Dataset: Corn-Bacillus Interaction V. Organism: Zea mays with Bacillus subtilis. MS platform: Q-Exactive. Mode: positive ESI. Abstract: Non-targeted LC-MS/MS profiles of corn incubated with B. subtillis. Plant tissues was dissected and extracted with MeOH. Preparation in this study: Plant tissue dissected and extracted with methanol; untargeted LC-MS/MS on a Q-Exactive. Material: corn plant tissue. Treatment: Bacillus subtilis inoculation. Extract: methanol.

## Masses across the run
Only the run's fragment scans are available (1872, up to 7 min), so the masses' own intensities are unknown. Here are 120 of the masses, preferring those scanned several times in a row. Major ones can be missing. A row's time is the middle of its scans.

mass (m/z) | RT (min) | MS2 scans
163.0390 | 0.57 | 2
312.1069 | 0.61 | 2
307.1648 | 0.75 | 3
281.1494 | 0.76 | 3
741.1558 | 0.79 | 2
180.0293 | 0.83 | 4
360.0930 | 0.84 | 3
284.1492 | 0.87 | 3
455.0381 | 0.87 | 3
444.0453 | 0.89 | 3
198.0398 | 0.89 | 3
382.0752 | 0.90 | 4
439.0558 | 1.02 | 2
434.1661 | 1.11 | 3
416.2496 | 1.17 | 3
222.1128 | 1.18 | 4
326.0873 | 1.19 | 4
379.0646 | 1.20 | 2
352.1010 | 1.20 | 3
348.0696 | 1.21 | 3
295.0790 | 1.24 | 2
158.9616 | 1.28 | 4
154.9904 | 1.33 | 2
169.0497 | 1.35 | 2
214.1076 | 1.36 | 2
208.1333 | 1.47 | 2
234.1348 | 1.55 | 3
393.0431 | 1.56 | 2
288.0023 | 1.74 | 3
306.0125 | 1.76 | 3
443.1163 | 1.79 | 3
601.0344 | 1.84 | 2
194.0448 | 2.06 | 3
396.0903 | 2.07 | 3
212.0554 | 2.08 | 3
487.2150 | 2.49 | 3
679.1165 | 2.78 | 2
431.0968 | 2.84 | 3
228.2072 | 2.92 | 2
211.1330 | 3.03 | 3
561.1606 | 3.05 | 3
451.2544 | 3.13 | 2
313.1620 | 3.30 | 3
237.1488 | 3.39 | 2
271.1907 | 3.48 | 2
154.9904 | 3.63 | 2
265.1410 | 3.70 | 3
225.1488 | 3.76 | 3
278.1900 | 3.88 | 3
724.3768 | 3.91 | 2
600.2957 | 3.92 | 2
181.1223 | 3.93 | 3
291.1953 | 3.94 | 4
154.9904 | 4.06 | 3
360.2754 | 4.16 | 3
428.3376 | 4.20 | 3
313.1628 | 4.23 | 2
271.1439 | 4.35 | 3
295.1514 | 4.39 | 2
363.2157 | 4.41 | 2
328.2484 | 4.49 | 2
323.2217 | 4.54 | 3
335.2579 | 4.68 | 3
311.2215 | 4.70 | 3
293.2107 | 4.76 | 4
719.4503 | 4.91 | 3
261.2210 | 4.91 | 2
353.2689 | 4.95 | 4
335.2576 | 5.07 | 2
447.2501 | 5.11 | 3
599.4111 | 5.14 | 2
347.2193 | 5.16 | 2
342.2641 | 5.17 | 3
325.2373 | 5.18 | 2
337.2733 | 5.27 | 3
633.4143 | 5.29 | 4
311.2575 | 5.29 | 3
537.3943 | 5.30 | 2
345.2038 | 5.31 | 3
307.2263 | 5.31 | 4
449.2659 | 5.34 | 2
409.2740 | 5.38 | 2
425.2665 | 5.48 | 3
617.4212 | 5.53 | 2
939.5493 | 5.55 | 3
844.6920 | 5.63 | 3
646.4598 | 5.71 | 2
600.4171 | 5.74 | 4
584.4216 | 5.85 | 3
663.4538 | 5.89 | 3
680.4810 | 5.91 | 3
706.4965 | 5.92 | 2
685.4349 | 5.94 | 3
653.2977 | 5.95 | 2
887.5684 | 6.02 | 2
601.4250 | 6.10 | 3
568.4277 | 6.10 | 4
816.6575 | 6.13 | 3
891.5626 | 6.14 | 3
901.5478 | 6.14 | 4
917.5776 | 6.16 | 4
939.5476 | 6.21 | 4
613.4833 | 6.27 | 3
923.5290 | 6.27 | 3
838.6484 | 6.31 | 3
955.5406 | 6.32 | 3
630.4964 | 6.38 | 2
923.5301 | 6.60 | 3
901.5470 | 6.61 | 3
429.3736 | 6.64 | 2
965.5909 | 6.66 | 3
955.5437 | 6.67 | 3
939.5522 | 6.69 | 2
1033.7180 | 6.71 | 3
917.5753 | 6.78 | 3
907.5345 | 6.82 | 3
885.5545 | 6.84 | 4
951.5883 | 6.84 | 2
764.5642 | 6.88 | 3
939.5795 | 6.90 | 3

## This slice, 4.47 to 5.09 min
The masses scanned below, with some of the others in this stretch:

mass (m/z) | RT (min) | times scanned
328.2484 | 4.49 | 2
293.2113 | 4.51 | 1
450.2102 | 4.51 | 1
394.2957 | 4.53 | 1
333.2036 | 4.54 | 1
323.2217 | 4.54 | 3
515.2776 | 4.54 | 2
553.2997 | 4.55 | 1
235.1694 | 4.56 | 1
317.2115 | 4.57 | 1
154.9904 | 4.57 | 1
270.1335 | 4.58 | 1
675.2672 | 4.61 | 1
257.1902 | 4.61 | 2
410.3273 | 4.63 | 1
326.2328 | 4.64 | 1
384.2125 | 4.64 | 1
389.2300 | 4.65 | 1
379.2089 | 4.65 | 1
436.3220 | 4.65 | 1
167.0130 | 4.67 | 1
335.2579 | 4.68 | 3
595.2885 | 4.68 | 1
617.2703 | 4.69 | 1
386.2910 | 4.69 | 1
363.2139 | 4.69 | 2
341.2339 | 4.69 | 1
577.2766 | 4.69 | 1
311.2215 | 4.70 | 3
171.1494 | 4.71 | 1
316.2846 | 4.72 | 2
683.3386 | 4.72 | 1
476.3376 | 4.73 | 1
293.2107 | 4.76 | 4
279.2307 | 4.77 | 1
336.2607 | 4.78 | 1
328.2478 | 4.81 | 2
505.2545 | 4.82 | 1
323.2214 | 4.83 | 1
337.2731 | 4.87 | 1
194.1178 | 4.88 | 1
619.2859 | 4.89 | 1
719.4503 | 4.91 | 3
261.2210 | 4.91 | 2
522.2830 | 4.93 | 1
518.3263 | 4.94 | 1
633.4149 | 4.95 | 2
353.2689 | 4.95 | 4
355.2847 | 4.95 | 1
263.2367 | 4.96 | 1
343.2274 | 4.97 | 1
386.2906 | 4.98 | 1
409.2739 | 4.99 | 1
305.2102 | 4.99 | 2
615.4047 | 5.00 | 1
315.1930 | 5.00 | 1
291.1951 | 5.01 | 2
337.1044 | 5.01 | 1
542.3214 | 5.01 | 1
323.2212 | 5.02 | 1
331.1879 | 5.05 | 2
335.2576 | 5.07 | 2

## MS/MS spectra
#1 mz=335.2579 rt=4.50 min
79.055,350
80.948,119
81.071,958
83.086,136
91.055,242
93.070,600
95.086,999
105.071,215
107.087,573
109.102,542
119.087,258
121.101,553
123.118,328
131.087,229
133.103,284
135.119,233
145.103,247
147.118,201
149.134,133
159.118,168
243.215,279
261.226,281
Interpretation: Fragments with one fitting formula: 121.101 C9H13+, 105.071 C8H9+, 95.086 C7H11+, 93.070 C7H9+, 83.086 C6H11+. Formula: undetermined. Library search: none.

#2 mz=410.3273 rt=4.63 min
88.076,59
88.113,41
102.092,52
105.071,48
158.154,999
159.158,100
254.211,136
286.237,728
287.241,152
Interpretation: Tentative composition C24H44NO4+. A better scan would help confirm this.
Assigned peaks: m/z 286.237 C16H32NO3+ (loss of C8H12O); m/z 254.211 C15H28NO2+ (loss of C9H16O2); m/z 158.154 C9H20NO+; m/z 88.113 C5H14N+; m/z 88.076 C4H10NO+

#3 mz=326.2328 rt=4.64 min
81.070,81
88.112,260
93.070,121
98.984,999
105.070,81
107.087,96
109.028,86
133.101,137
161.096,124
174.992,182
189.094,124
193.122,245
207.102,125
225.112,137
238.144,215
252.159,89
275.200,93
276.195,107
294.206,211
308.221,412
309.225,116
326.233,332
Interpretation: C18H32NO4+; most likely C18H31NO4 as [M+H]+. No structure assigned.
Assigned peaks: m/z 326.233 precursor; m/z 308.221 C18H30NO3+ (loss of H2O); m/z 294.206 C17H28NO3+ (loss of CH4O); m/z 276.195 C17H26NO2+; m/z 252.159 C14H22NO3+ (loss of C4H10O); m/z 238.144 C13H20NO3+ (loss of C5H12O); m/z 225.112 C12H17O4+ (loss of C6H15N); m/z 193.122 C12H17O2+ (loss of C6H15NO2); m/z 161.096 C11H13O+; m/z 133.101 C10H13+ (loss of C8H19NO4); m/z 109.028 C6H5O2+; m/z 105.070 C8H9+; m/z 93.070 C7H9+; m/z 88.112 C5H14N+; m/z 81.070 C6H9+

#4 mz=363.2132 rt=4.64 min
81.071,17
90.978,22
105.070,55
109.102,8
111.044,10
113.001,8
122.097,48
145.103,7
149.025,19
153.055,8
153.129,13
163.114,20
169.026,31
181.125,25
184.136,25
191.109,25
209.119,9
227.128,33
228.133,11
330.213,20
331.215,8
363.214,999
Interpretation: Tentative composition C19H32NaO5+. A better scan would help confirm this.

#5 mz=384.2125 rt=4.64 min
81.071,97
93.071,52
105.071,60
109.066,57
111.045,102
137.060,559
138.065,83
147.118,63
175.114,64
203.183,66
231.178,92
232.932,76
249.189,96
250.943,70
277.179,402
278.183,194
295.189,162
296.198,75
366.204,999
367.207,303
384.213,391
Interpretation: Tentative composition C21H31NNaO4+. A better scan would help confirm this.
Assigned peaks: m/z 384.213 precursor; m/z 366.204 C21H29NNaO3+ (loss of H2O); m/z 296.198 C18H27NNaO+ (loss of C3H4O3); m/z 277.179 C17H25O3+ (loss of C4H6NNaO); m/z 137.060 C8H9O2+; m/z 109.066 C7H9O+; m/z 105.071 C8H9+; m/z 93.071 C7H9+; m/z 81.071 C6H9+

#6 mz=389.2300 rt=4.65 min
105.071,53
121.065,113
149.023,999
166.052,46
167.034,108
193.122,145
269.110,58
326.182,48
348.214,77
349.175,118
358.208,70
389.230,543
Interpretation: Tentative composition C21H34NaO5+. Another ion of the same compound would help confirm this.
Assigned peaks: m/z 389.230 precursor; m/z 193.122 C12H17O2+ (loss of C9H17NaO3); m/z 167.034 C8H7O4+; m/z 149.023 C8H5O3+; m/z 121.065 C8H9O+

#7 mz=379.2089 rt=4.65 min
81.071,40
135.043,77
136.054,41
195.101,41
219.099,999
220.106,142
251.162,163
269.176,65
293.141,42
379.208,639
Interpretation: Tentative composition C19H32NaO6+. Another ion of the same compound would help confirm this.
Assigned peaks: m/z 379.208 precursor; m/z 251.162 C13H24NaO3+ (loss of C6H8O3); m/z 219.099 C11H16NaO3+ (loss of C8H16O3); m/z 195.101 C11H15O3+ (loss of C8H17NaO3); m/z 135.043 C8H7O2+; m/z 81.071 C6H9+

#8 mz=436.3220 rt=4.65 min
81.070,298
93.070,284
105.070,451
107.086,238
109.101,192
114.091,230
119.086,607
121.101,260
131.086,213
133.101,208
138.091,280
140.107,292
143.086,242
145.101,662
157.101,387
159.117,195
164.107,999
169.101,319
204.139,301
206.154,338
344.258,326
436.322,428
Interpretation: Candidate ion formulas, none certain: C29H42NO2+ 0.79. Under C29H42NO2+: peaks explained: 344.258 C22H34NO2+, 206.154 C13H20NO+, 204.139 C13H18NO+, 169.101 C13H13+, 164.107 C10H14NO+, 159.117 C12H15+, 157.101 C12H13+, 145.101 C11H13+, 143.086 C11H11+, 140.107 C8H14NO+, 138.091 C8H12NO+, 133.101 C10H13+, 131.086 C10H11+, 121.101 C9H13+, 119.086 C9H11+, 114.091 C6H12NO+, 109.101 C8H13+, 107.086 C8H11+, 105.070 C8H9+, 93.070 C7H9+, 81.070 C6H9+. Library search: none.

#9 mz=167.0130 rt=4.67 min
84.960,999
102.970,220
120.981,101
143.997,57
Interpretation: Reads as inorganic or metal-containing ion.

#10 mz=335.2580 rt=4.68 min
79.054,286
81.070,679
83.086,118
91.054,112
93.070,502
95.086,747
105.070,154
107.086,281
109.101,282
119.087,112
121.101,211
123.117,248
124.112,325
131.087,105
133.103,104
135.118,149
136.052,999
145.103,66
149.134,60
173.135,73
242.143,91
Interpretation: Fragments with one fitting formula: 124.112 C8H14N+, 123.117 C9H15+, 121.101 C9H13+, 109.101 C8H13+, 107.086 C8H11+, 105.070 C8H9+, 95.086 C7H11+, 93.070 C7H9+, 91.054 C7H7+, 83.086 C6H11+, 81.070 C6H9+, 79.054 C6H7+. Formula: undetermined. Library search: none.

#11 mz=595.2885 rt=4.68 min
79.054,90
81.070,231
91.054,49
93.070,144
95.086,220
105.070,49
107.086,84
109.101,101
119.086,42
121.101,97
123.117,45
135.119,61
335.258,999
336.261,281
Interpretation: Likely the lipid LPI 18:3 (C27H47O12P, [M+H]+).
Assigned peaks: m/z 335.258 C21H35O3+; m/z 123.117 C9H15+; m/z 121.101 C9H13+; m/z 119.086 C9H11+; m/z 109.101 C8H13+; m/z 107.086 C8H11+; m/z 105.070 C8H9+; m/z 95.086 C7H11+; m/z 93.070 C7H9+; m/z 91.054 C7H7+; m/z 81.070 C6H9+; m/z 79.054 C6H7+

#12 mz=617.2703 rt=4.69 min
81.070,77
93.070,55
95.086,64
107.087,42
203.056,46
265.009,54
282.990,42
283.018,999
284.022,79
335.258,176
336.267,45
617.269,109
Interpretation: Comes out with scan 11, and the two masses fit one molecule, C27H47O12P, as [M+H]+ there and [M+Na]+ here. Tentatively the lipid LPI 18:3 (C27H47O12P, [M+Na]+).
Assigned peaks: m/z 617.269 precursor; m/z 283.018 C6H13NaO9P+; m/z 265.009 C6H11NaO8P+; m/z 203.056 C8H11O6+; m/z 95.086 C7H11+; m/z 93.070 C7H9+; m/z 81.070 C6H9+

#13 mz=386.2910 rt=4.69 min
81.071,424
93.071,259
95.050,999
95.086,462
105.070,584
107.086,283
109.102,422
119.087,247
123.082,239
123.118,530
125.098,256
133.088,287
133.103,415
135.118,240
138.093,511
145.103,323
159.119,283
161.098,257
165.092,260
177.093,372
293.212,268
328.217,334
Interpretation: Tentative composition C21H40NO5+.
Candidates for C21H36O5 [M+NH4]+, with the chance of each: Carboprost, CCCCCC(C)(O)C=CC1C(O)CC(O)C1CC=CCCCC(=O)O: 17%; Beta-Cortol, CC12CCC(O)CC1CCC1C2C(O)CC2(C)C1CCC2(O)C(O)CO: 4%; CC12CCC(O)CC1CCC1C2CC(O)C2(C)C1CCC2(O)C(O)CO: 4%; something else: 75%
Assigned peaks: m/z 293.212 C18H29O3+; m/z 165.092 C10H13O2+; m/z 135.118 C10H15+; m/z 109.102 C8H13+; m/z 107.086 C8H11+; m/z 105.070 C8H9+; m/z 95.086 C7H11+; m/z 95.050 C6H7O+; m/z 93.071 C7H9+; m/z 81.071 C6H9+

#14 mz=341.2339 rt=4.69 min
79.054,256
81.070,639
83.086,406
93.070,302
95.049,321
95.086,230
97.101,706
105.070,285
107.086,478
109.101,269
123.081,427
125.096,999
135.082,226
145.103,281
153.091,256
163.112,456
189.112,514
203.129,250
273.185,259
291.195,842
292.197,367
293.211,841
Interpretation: C19H33O5+; most likely C19H32O5 as [M+H]+. No structure assigned.
Assigned peaks: m/z 293.211 C18H29O3+ (loss of CH4O2); m/z 291.195 C18H27O3+; m/z 273.185 C18H25O2+; m/z 203.129 C10H19O4+ (loss of C9H14O); m/z 189.112 C9H17O4+ (loss of C10H16O); m/z 163.112 C11H15O+ (loss of C8H18O4); m/z 153.091 C9H13O2+ (loss of C10H20O3); m/z 125.096 C8H13O+; m/z 123.081 C8H11O+; m/z 109.101 C8H13+; m/z 107.086 C8H11+; m/z 105.070 C8H9+; m/z 97.101 C7H13+; m/z 95.086 C7H11+; m/z 95.049 C6H7O+; m/z 93.070 C7H9+; m/z 83.086 C6H11+; m/z 81.070 C6H9+; m/z 79.054 C6H7+

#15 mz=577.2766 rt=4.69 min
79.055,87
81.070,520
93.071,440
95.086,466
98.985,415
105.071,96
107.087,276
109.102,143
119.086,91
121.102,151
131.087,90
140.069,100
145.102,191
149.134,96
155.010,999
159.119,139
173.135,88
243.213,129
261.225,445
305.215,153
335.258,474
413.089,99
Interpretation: Comes out with scan 11, and the two masses fit one molecule, C27H47O12P, as [M+H]+ there and [M+H-H2O]+ here. That would make the ion C27H46O11P+.
Assigned peaks: m/z 335.258 C21H35O3+; m/z 155.010 C3H8O5P+; m/z 145.102 C11H13+; m/z 119.086 C9H11+; m/z 109.102 C8H13+; m/z 105.071 C8H9+; m/z 98.985 H4O4P+; m/z 95.086 C7H11+; m/z 81.070 C6H9+; m/z 79.055 C6H7+

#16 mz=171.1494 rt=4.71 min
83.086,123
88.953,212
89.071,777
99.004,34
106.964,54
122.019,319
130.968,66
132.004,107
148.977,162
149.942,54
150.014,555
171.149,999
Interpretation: Tentative composition C9H19N2O+. A better scan would help confirm this.

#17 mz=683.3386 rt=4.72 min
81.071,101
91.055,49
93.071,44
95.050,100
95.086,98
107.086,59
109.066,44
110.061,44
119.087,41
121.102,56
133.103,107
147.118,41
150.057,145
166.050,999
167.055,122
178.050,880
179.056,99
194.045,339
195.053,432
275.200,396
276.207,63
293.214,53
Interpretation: Fragments with one fitting formula: 121.102 C9H13+, 107.086 C8H11+, 95.086 C7H11+, 95.050 C6H7O+, 81.071 C6H9+. Formula: undetermined. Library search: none.

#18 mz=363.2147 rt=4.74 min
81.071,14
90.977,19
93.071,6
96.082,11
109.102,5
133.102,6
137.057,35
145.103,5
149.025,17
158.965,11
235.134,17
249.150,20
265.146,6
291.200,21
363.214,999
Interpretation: Composition C19H32NaO5+; not identified further. A better scan would help confirm this.

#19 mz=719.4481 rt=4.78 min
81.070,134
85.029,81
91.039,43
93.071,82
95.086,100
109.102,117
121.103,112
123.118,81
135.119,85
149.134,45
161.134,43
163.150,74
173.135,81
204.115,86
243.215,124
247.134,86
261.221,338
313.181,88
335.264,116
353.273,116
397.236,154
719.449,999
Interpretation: Fragments with one fitting formula: 95.086 C7H11+, 93.071 C7H9+, 91.039 C3H7O3+, 85.029 C4H5O2+, 81.070 C6H9+. Formula: undetermined. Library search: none.

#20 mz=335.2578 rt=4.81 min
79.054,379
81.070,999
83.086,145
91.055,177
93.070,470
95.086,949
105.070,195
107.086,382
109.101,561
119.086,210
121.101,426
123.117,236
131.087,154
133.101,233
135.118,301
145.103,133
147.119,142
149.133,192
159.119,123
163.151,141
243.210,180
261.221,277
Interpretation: Candidate ion formulas, none certain: C21H35O3+ 0.80. Under C21H35O3+: peaks explained: 261.221 C18H29O+, 243.210 C18H27+, 149.133 C11H17+, 133.101 C10H13+, 123.117 C9H15+, 121.101 C9H13+, 119.086 C9H11+, 109.101 C8H13+, 107.086 C8H11+, 105.070 C8H9+, 95.086 C7H11+, 93.070 C7H9+, 91.055 C7H7+, 83.086 C6H11+, 81.070 C6H9+, 79.054 C6H7+. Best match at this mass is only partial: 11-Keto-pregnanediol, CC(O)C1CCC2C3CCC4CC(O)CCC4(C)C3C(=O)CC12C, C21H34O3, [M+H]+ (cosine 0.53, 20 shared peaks).

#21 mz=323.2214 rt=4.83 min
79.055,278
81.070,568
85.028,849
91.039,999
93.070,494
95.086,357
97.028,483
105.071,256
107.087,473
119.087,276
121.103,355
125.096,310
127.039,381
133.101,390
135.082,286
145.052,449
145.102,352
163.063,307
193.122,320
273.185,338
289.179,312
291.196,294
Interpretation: Losses from the precursor: CH4O to 291.196. Fragments with one fitting formula: 145.102 C11H13+, 133.101 C10H13+, 127.039 C6H7O3+, 95.086 C7H11+, 93.070 C7H9+, 91.039 C3H7O3+, 85.028 C4H5O2+, 81.070 C6H9+, 79.055 C6H7+. Candidate ion formulas, none certain: C19H31O4+ 0.42. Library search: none. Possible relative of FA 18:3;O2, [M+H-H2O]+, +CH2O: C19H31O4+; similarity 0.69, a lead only.

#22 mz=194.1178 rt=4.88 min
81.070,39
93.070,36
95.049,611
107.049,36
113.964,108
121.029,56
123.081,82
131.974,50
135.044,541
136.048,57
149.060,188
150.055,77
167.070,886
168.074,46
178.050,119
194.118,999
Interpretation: Composition C11H16NO2+; not identified further.
Assigned peaks: m/z 194.118 precursor; m/z 150.055 C8H8NO2+ (loss of C3H8); m/z 149.060 C9H9O2+ (loss of C2H7N); m/z 135.044 C8H7O2+ (loss of C3H9N); m/z 123.081 C8H11O+ (loss of C3H5NO); m/z 121.029 C7H5O2+ (loss of C4H11N); m/z 107.049 C7H7O+ (loss of C4H9NO); m/z 95.049 C6H7O+ (loss of C5H9NO); m/z 93.070 C7H9+ (loss of C4H7NO2); m/z 81.070 C6H9+ (loss of C5H7NO2)

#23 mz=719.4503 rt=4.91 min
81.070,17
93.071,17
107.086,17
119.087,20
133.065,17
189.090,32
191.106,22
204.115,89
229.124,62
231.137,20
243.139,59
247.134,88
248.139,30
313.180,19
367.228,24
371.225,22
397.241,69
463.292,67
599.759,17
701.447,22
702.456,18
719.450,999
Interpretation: Fragments with one fitting formula: 107.086 C8H11+, 81.070 C6H9+. Formula: undetermined. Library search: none.

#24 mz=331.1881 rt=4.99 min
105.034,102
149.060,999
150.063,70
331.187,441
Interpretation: Tentatively 2-(2-heptoxyethoxy)ethyl benzoate, CCCCCCCOCCOCCOC(=O)c1ccccc1 (C18H28O4, [M+Na]+).
Candidates for C18H28O4 [M+Na]+, with the chance of each: 2-(2-heptoxyethoxy)ethyl benzoate, CCCCCCCOCCOCCOC(=O)c1ccccc1: 57%; something else: 43%
Assigned peaks: m/z 331.187 precursor; m/z 149.060 C9H9O2+ (loss of C9H19NaO2); m/z 105.034 C7H5O+

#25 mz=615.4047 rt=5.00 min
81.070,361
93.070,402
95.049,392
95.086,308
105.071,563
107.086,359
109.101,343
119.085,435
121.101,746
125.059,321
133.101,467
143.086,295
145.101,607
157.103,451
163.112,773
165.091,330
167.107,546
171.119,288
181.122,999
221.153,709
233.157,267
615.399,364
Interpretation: Tentative composition C40H55O5+.
Assigned peaks: m/z 615.399 precursor; m/z 221.153 C14H21O2+; m/z 181.122 C11H17O2+; m/z 167.107 C10H15O2+; m/z 165.091 C10H13O2+; m/z 163.112 C11H15O+; m/z 145.101 C11H13+; m/z 143.086 C11H11+; m/z 133.101 C10H13+; m/z 125.059 C7H9O2+; m/z 121.101 C9H13+; m/z 119.085 C9H11+; m/z 109.101 C8H13+; m/z 107.086 C8H11+; m/z 95.086 C7H11+; m/z 95.049 C6H7O+; m/z 93.070 C7H9+; m/z 81.070 C6H9+

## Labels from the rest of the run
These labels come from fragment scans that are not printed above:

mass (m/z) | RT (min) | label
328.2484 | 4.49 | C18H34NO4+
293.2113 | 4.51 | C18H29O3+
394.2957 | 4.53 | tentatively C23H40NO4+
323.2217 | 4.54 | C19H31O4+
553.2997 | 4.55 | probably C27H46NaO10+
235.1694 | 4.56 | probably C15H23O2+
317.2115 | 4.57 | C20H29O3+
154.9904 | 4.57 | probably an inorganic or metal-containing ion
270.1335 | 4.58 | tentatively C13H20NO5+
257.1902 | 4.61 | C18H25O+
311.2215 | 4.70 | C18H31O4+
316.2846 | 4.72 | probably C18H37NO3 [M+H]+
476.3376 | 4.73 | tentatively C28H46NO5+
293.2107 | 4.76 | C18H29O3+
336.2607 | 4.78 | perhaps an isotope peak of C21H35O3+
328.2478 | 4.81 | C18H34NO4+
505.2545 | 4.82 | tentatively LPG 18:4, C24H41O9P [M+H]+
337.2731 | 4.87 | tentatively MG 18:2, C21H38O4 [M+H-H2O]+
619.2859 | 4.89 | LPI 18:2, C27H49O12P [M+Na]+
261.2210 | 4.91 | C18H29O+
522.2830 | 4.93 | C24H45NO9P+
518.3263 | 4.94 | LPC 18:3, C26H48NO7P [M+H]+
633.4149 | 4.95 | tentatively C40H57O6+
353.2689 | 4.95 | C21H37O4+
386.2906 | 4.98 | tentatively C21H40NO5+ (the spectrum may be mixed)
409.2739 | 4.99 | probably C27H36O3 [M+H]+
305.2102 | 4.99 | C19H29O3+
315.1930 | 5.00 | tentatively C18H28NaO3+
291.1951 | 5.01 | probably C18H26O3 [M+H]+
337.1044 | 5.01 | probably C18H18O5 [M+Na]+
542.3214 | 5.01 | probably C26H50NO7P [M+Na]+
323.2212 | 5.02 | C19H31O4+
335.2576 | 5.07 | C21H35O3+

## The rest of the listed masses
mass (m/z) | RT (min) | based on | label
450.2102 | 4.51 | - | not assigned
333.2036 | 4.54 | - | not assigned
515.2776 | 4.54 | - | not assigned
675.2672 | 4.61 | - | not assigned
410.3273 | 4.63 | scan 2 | tentatively C24H44NO4+
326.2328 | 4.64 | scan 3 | probably C18H31NO4 [M+H]+
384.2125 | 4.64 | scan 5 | tentatively C21H31NNaO4+
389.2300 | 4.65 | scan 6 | tentatively C21H34NaO5+
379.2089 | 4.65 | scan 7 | tentatively C19H32NaO6+
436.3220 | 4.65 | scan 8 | not assigned
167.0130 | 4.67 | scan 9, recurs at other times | probably an inorganic or metal-containing ion (perhaps background, or a peak's tail)
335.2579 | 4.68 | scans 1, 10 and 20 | not assigned
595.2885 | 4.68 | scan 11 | likely LPI 18:3, C27H47O12P [M+H]+
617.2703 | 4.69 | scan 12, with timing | probably [M+Na]+ of the molecule that gives 595.2885 (likely LPI 18:3)
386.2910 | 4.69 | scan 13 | tentatively C21H40NO5+
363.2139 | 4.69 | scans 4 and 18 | tentatively C19H32NaO5+
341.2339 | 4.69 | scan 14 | probably C19H32O5 [M+H]+
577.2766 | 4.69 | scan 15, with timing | probably [M+H-H2O]+ of the molecule that gives 595.2885 (likely LPI 18:3)
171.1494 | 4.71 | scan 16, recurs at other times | tentatively C9H19N2O+ (perhaps background, or a peak's tail)
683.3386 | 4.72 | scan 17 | not assigned
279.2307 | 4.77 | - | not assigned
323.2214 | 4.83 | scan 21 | not assigned
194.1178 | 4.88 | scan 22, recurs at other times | C11H16NO2+ (perhaps background, or a peak's tail)
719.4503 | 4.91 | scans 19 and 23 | not assigned
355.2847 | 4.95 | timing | probably [M+H]+ of the molecule that gives 337.2731 (tentatively MG 18:2)
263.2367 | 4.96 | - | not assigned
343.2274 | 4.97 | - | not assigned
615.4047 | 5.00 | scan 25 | tentatively C40H55O5+
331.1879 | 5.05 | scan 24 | tentatively 2-(2-heptoxyethoxy)ethyl benzoate, C18H28O4 [M+Na]+, usually a lab contaminant

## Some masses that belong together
- At 4.68 min, 3 masses probably come from one molecule, likely LPI 18:3 (C27H47O12P): 595.2885 [M+H]+, 617.2703 [M+Na]+ and 577.2766 [M+H-H2O]+.
- At 4.87 min, 2 masses probably come from one molecule, tentatively MG 18:2 (C21H38O4): 337.2731 [M+H-H2O]+ and 355.2847 [M+H]+.